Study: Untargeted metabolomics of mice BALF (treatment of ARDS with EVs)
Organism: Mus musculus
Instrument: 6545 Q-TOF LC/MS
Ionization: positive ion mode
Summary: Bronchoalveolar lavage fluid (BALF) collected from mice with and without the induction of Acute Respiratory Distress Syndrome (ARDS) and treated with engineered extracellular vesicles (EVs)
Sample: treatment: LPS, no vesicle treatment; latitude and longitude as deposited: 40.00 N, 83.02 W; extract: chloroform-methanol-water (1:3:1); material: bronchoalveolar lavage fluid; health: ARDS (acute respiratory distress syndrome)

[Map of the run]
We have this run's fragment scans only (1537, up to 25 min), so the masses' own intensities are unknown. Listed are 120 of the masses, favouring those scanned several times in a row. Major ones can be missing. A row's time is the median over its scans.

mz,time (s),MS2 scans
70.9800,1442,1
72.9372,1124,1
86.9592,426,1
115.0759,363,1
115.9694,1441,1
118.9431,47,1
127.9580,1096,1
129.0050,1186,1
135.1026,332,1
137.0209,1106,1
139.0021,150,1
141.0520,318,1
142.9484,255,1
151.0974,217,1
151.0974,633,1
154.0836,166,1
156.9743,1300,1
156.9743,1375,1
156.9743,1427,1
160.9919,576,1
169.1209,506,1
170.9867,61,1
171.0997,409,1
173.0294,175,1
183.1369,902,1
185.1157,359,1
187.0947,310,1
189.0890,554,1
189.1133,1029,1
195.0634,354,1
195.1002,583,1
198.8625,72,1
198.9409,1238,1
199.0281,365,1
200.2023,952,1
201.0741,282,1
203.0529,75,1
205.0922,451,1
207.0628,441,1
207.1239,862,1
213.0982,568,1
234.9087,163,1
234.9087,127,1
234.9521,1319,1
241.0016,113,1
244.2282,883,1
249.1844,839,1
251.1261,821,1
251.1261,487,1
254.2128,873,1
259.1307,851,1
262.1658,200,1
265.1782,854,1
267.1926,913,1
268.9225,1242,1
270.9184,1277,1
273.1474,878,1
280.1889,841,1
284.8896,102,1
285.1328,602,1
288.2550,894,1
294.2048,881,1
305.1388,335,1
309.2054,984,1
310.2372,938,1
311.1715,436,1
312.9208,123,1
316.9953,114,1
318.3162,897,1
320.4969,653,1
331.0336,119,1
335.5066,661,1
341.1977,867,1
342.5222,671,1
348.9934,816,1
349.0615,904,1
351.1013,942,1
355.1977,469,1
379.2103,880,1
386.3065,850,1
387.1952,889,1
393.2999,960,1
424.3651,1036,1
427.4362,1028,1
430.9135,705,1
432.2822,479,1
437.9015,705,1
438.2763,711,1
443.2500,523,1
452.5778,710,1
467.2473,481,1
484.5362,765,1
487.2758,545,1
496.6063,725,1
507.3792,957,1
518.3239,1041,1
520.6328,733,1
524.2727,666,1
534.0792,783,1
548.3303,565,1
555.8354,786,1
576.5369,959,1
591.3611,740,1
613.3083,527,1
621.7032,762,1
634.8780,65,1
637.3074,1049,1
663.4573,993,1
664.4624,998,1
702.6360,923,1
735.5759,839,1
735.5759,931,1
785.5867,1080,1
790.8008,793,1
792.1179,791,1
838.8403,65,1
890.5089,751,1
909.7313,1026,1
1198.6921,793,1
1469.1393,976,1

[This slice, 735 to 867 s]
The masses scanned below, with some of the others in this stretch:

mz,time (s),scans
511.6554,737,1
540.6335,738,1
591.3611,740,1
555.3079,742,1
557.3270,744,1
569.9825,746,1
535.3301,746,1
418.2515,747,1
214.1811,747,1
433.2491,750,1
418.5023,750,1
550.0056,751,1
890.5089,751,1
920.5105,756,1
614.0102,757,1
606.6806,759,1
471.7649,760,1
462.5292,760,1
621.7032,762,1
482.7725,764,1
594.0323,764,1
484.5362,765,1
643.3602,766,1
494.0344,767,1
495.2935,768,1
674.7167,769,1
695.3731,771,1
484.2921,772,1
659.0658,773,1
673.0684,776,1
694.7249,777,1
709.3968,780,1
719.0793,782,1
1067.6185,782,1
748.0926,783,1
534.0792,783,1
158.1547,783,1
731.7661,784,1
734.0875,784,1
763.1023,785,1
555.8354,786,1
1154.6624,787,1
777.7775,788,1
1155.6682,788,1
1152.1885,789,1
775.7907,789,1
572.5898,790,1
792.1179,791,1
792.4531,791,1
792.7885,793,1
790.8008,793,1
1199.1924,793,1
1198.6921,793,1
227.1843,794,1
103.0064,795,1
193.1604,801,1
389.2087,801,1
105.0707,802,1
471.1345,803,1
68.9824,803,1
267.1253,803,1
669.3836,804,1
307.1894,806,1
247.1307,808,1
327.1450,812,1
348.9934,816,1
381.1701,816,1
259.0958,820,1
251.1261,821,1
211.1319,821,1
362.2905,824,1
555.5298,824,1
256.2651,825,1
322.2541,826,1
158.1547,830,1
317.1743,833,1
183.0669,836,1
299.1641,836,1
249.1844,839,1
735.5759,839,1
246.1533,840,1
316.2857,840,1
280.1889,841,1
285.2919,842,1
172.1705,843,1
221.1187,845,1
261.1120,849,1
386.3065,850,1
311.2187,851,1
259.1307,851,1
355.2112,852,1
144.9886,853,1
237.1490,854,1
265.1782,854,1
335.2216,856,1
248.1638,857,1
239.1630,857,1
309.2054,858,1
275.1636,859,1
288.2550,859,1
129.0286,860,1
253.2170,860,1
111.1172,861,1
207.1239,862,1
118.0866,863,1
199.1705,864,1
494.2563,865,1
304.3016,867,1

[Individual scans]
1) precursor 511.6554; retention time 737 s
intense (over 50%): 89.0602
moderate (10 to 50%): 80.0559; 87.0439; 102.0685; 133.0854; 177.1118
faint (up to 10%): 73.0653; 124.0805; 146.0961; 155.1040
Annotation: Formula: undetermined. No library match.

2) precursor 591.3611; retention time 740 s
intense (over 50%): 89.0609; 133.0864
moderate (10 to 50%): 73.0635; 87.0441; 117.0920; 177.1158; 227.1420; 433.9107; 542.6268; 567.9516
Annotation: [M+H]+ of C26H54O14, probably HO-PEG13-OH, OCCOCCOCCOCCOCCOCCOCCOCCOCCOCCOCCOCCOCCO. (p = 0.85).
Peaks: 87.0441 = C4H7O2+ | 89.0609 = C4H9O2+ (piece *CCOCCO) | 117.0920 = C6H13O2+ | 133.0864 = C6H13O3+ (piece *CCOCCOCCO) | 227.1420 = C16H19O+
Chance of each structure for C26H54O14 [M+H]+: 0.85 HO-PEG13-OH, OCCOCCOCCOCCOCCOCCOCCOCCOCCOCCOCCOCCOCCO | 0.15 something else

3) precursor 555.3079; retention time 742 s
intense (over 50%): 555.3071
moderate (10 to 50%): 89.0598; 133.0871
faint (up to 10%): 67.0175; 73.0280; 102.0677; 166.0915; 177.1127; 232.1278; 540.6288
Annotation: Formula: undetermined. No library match.

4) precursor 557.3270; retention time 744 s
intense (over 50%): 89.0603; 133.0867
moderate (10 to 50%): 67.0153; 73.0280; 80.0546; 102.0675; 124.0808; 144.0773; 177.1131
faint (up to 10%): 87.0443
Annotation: Formula: undetermined. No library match.

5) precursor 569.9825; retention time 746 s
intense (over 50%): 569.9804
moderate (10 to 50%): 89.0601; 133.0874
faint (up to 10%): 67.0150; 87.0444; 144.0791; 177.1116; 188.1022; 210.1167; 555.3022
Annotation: Formula: undetermined. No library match.

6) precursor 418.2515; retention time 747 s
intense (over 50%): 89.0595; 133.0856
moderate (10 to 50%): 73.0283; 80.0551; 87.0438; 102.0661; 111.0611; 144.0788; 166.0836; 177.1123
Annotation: Formula: undetermined. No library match.

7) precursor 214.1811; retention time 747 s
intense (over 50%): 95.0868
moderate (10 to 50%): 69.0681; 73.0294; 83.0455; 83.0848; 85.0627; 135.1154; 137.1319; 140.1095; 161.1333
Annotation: Ion formula C12H24NO2+; adduct and structure open. (p = 1.00).
Peaks: 73.0294 = C3H5O2+ loss of C9H19N | 83.0848 = C6H11+ loss of C6H13NO2 | 95.0868 = C7H11+ loss of C5H13NO2 | 137.1319 = C10H17+ loss of C2H7NO2 | 161.1333 = C12H17+ loss of 2 H2O + NH3

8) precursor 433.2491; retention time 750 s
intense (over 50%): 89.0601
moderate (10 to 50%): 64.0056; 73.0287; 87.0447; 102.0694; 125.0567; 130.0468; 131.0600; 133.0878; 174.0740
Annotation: Formula: undetermined. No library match.

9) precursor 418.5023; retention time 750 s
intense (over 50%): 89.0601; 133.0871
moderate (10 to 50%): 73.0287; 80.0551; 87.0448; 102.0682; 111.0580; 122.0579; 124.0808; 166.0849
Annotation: Formula: undetermined. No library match.

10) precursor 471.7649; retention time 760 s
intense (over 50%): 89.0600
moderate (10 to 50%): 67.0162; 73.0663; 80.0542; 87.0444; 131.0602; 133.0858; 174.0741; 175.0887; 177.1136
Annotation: Formula: undetermined. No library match.

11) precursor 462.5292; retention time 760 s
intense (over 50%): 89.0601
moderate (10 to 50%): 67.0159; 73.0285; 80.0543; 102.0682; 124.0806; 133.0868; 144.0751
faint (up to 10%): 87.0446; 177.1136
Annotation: Formula: undetermined. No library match.

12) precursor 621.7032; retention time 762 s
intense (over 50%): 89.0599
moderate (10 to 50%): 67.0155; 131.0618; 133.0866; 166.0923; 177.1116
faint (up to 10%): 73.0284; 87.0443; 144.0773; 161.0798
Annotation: Formula: undetermined. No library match.

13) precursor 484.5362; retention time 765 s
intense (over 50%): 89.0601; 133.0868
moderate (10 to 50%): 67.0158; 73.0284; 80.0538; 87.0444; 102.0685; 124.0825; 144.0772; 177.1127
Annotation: Formula: undetermined. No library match.

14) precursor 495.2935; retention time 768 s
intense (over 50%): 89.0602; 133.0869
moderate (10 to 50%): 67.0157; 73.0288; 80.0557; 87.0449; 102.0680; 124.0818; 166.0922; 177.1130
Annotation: Formula: undetermined. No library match.

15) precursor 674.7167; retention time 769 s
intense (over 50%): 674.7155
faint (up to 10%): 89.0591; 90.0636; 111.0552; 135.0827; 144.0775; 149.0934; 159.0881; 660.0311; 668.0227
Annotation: Formula: undetermined. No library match.

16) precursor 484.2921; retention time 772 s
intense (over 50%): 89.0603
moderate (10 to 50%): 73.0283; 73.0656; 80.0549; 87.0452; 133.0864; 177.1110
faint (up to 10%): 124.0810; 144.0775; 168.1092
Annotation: Formula: undetermined. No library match.

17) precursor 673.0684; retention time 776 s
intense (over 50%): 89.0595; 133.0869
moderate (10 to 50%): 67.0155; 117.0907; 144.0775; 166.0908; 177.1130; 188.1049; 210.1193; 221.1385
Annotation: Formula: undetermined. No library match.

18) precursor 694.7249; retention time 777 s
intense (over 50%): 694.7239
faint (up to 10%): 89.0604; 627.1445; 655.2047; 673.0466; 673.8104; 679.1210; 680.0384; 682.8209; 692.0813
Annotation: Formula: undetermined. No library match.

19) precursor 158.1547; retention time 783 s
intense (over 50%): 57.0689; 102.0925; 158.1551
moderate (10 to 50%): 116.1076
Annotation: C9H20NO+; most likely C9H19NO as [M+H]+. No structure assigned. (p = 0.96).
Peaks: 57.0689 = C4H9+ loss of C5H11NO | 102.0925 = C5H12NO+ loss of C4H8 | 116.1076 = C6H14NO+ loss of C3H6 | 158.1551 = C9H20NO+ (precursor)

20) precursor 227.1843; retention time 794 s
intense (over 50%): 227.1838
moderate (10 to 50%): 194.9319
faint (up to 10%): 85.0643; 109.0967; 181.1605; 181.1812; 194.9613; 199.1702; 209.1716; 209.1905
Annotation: Ion formula probably C13H24NO2+. What was isolated is the M+1 isotope of that ion.

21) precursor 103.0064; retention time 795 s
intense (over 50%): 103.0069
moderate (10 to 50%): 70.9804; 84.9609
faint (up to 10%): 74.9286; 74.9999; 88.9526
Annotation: Reads as inorganic or metal-containing ion. (p = 0.80)

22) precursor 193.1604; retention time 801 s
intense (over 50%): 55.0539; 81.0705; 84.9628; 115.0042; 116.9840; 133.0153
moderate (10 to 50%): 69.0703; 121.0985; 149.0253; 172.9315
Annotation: Ion formula probably C13H21O+. This scan alone may not settle the call. Much of the strong signal is not assigned to this ion.

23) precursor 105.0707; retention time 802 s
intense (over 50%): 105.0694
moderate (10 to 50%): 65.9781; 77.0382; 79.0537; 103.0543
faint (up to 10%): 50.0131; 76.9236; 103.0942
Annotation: Ion formula C8H9+; adduct and structure open.

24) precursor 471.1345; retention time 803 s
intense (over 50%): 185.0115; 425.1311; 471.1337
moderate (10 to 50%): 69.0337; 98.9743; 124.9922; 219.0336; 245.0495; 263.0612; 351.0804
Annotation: Tentative formulas, best first: C22H23N4O6S+ 0.10. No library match.

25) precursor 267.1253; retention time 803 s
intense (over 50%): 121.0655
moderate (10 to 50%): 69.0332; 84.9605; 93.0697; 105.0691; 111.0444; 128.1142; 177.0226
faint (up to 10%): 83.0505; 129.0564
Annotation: Ion formula C14H19O5+; adduct and structure open. (p = 1.00).
Peaks: 69.0332 = C4H5O+ loss of C10H14O4 | 83.0505 = C5H7O+ loss of C9H12O4 | 93.0697 = C7H9+ loss of C7H10O5 | 105.0691 = C8H9+ loss of C6H10O5 | 111.0444 = C6H7O2+ loss of C8H12O3 | 121.0655 = C8H9O+ loss of C6H10O4
Chance of each structure for C14H20O6 [M+H-H2O]+: 0.06 Cc1ccc(C2OC(CO)C(O)C(C(O)CO)O2)cc1 | 0.06 Cc1ccc(C2OCC(O)C(C(O)C(O)CO)O2)cc1 | 0.88 something else

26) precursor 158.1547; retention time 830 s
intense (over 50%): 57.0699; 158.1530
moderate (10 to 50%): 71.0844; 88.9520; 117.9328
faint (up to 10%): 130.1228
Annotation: Ion formula C9H20NO+; adduct and structure open. (p = 0.99).
Peaks: 57.0699 = C4H9+ loss of C5H11NO | 130.1228 = C7H16NO+ loss of C2H4 | 158.1530 = C9H20NO+ (precursor)

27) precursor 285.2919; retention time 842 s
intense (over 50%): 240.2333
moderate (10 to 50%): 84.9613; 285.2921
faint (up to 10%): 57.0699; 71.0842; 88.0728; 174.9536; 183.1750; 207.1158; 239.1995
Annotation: C17H37N2O+; most likely C17H36N2O as [M+H]+. No structure assigned. (p = 0.96).
Peaks: 57.0699 = C4H9+ | 183.1750 = C12H23O+ loss of C5H14N2 | 240.2333 = C15H30NO+ loss of C2H7N | 285.2921 = C17H37N2O+ (precursor)

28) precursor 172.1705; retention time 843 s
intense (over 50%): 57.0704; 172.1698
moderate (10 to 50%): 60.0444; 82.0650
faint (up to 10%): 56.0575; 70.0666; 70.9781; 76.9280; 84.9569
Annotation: C10H22NO+; most likely C10H21NO as [M+H]+. No structure assigned. (p = 0.92).
Peaks: 57.0704 = C4H9+ loss of C6H13NO | 60.0444 = C2H6NO+ loss of C8H16 | 82.0650 = C5H8N+ | 172.1698 = C10H22NO+ (precursor)
Chance of each structure for C10H21NO [M+H]+: 0.32 WS-23, CNC(=O)C(C)(C(C)C)C(C)C | 0.68 something else

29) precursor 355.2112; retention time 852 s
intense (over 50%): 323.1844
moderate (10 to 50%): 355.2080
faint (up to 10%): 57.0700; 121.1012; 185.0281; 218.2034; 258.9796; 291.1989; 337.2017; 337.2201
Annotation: Ion formula probably C17H32NaO6+. This scan alone may not settle the call. (p = 0.71).
Peaks: 57.0700 = C4H9+ | 121.1012 = C9H13+ | 323.1844 = C16H28NaO5+ loss of CH4O | 337.2017 = C17H30NaO5+ loss of H2O | 355.2080 = C17H32NaO6+ (precursor)

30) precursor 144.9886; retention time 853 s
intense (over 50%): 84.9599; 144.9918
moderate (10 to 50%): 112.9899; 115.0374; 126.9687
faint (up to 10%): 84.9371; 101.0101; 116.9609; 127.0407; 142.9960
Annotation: Reads as inorganic or metal-containing ion. (p = 0.80)

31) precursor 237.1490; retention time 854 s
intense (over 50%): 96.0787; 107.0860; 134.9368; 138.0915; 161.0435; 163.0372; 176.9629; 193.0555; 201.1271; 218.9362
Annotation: Mass differences fit 2 H2O to 201.1271. Formula: undetermined. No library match.

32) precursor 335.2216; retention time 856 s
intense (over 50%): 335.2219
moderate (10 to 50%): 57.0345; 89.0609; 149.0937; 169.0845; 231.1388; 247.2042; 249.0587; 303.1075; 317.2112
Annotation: Ion formula probably C20H31O4+.

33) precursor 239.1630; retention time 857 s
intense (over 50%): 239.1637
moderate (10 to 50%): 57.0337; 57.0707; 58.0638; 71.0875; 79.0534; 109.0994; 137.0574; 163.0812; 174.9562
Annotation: Formula: undetermined. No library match.

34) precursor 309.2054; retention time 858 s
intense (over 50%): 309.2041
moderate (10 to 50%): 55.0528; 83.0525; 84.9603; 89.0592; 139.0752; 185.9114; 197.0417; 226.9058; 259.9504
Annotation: Formula: undetermined. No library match.

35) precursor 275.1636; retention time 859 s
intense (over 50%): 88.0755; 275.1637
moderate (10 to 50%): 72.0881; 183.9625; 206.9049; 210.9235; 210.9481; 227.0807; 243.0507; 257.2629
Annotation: Formula: undetermined. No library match.

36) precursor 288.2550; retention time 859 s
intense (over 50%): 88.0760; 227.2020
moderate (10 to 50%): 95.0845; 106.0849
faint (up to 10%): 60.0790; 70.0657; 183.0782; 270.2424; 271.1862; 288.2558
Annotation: Lauryl diethanolamide, CCCCCCCCCCCC(=O)N(CCO)CCO or a close isomer (C16H33NO3, [M+H]+). (p = 0.93).
Peaks: 70.0657 = C4H8N+ | 88.0760 = C4H10NO+ | 95.0845 = C7H11+ | 227.2020 = C14H27O2+ loss of C2H7NO | 270.2424 = C16H32NO2+ loss of H2O | 288.2558 = C16H34NO3+ (precursor)

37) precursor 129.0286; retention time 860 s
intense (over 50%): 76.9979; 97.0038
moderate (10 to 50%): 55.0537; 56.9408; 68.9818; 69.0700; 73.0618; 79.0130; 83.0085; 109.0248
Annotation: Formula: undetermined. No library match.

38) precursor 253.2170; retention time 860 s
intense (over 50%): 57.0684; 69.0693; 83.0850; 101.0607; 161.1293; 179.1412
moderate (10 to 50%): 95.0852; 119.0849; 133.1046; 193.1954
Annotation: Ion formula C16H29O2+; adduct and structure open.

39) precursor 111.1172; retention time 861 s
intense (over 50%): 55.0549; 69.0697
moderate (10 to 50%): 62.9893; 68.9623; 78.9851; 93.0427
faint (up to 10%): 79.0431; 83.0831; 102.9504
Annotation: Ion formula C8H15+; adduct and structure open. (p = 0.99).
Peaks: 55.0549 = C4H7+ loss of C4H8 | 69.0697 = C5H9+ loss of C3H6

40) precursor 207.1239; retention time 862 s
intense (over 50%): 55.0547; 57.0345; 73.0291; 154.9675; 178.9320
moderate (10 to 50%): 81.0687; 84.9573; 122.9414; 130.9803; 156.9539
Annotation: Ion formula probably C9H19O5+. Much of the strong signal is not assigned to this ion.

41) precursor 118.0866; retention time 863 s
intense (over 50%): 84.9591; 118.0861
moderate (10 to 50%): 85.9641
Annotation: Reads as inorganic or metal-containing ion. (p = 0.80)

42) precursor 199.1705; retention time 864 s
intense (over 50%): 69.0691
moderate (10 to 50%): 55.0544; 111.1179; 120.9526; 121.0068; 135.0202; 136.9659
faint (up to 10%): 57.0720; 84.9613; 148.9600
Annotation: C12H23O2+; most likely C12H22O2 as [M+H]+. No structure assigned. (p = 0.85).
Peaks: 55.0544 = C4H7+ loss of C8H16O2 | 69.0691 = C5H9+ loss of C7H14O2 | 111.1179 = C8H15+ loss of C4H8O2

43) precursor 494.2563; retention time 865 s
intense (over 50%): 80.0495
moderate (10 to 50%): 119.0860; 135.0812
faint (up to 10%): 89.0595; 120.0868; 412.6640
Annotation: Formula: undetermined. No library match.

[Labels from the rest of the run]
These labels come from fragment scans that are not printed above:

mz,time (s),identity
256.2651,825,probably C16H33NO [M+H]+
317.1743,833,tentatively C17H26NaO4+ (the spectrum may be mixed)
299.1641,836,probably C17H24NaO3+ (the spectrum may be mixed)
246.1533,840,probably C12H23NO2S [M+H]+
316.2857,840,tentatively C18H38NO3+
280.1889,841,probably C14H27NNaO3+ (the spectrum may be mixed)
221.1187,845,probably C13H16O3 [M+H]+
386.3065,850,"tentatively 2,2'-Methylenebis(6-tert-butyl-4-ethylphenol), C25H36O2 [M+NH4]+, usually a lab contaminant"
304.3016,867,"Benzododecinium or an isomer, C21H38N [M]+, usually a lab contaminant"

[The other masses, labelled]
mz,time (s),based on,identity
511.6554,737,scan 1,no label
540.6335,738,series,"likely an ethoxylated polymer, in a series 44.026 Da apart in neutral mass"
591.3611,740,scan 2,"likely HO-PEG13-OH, C26H54O14 [M+H]+, usually a lab contaminant"
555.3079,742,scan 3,no label
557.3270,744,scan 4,no label
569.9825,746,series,"likely an ethoxylated polymer, in a series 44.026 Da apart in neutral mass"
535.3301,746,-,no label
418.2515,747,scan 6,no label
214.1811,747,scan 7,C12H24NO2+
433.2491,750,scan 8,no label
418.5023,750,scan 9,no label
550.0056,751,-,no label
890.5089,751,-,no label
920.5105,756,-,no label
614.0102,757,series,"likely an ethoxylated polymer, in a series 44.026 Da apart in neutral mass"
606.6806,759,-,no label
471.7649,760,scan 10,no label
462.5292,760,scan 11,no label
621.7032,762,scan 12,no label
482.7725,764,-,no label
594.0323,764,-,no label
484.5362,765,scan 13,no label
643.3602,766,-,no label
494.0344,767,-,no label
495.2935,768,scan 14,no label
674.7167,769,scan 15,no label
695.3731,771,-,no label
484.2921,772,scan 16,no label
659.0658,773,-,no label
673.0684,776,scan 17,no label
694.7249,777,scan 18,no label
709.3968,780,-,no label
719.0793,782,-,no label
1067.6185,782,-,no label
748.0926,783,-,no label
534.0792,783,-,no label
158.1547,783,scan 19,probably C9H19NO [M+H]+
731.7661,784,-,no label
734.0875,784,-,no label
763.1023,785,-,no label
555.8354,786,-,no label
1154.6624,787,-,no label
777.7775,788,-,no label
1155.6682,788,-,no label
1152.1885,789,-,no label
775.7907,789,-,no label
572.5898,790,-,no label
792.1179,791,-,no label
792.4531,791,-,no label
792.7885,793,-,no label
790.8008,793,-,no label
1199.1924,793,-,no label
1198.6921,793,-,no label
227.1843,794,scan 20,perhaps an isotope peak of C13H24NO2+
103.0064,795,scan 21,probably an inorganic or metal-containing ion
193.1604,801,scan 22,tentatively C13H21O+ (the spectrum may be mixed)
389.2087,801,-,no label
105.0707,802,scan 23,probably C8H9+
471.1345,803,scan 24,no label
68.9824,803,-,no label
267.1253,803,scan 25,C14H19O5+
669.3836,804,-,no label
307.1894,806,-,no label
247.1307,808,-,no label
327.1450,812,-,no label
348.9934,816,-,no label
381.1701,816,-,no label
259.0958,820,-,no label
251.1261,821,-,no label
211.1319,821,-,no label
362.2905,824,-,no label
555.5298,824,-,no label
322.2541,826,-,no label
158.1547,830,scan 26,C9H20NO+
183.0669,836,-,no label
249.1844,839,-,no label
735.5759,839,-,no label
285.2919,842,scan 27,probably C17H36N2O [M+H]+
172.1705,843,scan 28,probably C10H21NO [M+H]+
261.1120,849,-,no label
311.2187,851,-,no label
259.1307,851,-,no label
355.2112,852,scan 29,tentatively C17H32NaO6+
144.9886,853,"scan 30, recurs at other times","probably an inorganic or metal-containing ion (perhaps background, or a peak's tail)"
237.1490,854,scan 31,no label
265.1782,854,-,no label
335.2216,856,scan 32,tentatively C20H31O4+
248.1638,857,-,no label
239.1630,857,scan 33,no label
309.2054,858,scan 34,no label
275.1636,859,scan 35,no label
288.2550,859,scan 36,"Lauryl diethanolamide or an isomer, C16H33NO3 [M+H]+, usually a lab contaminant"
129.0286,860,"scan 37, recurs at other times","no label (perhaps background, or a peak's tail)"
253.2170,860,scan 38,probably C16H29O2+
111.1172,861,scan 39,C8H15+
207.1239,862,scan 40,tentatively C9H19O5+ (the spectrum may be mixed)
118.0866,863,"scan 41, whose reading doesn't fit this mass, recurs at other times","no label (perhaps background, or a peak's tail)"
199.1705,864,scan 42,probably C12H22O2 [M+H]+
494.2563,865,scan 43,no label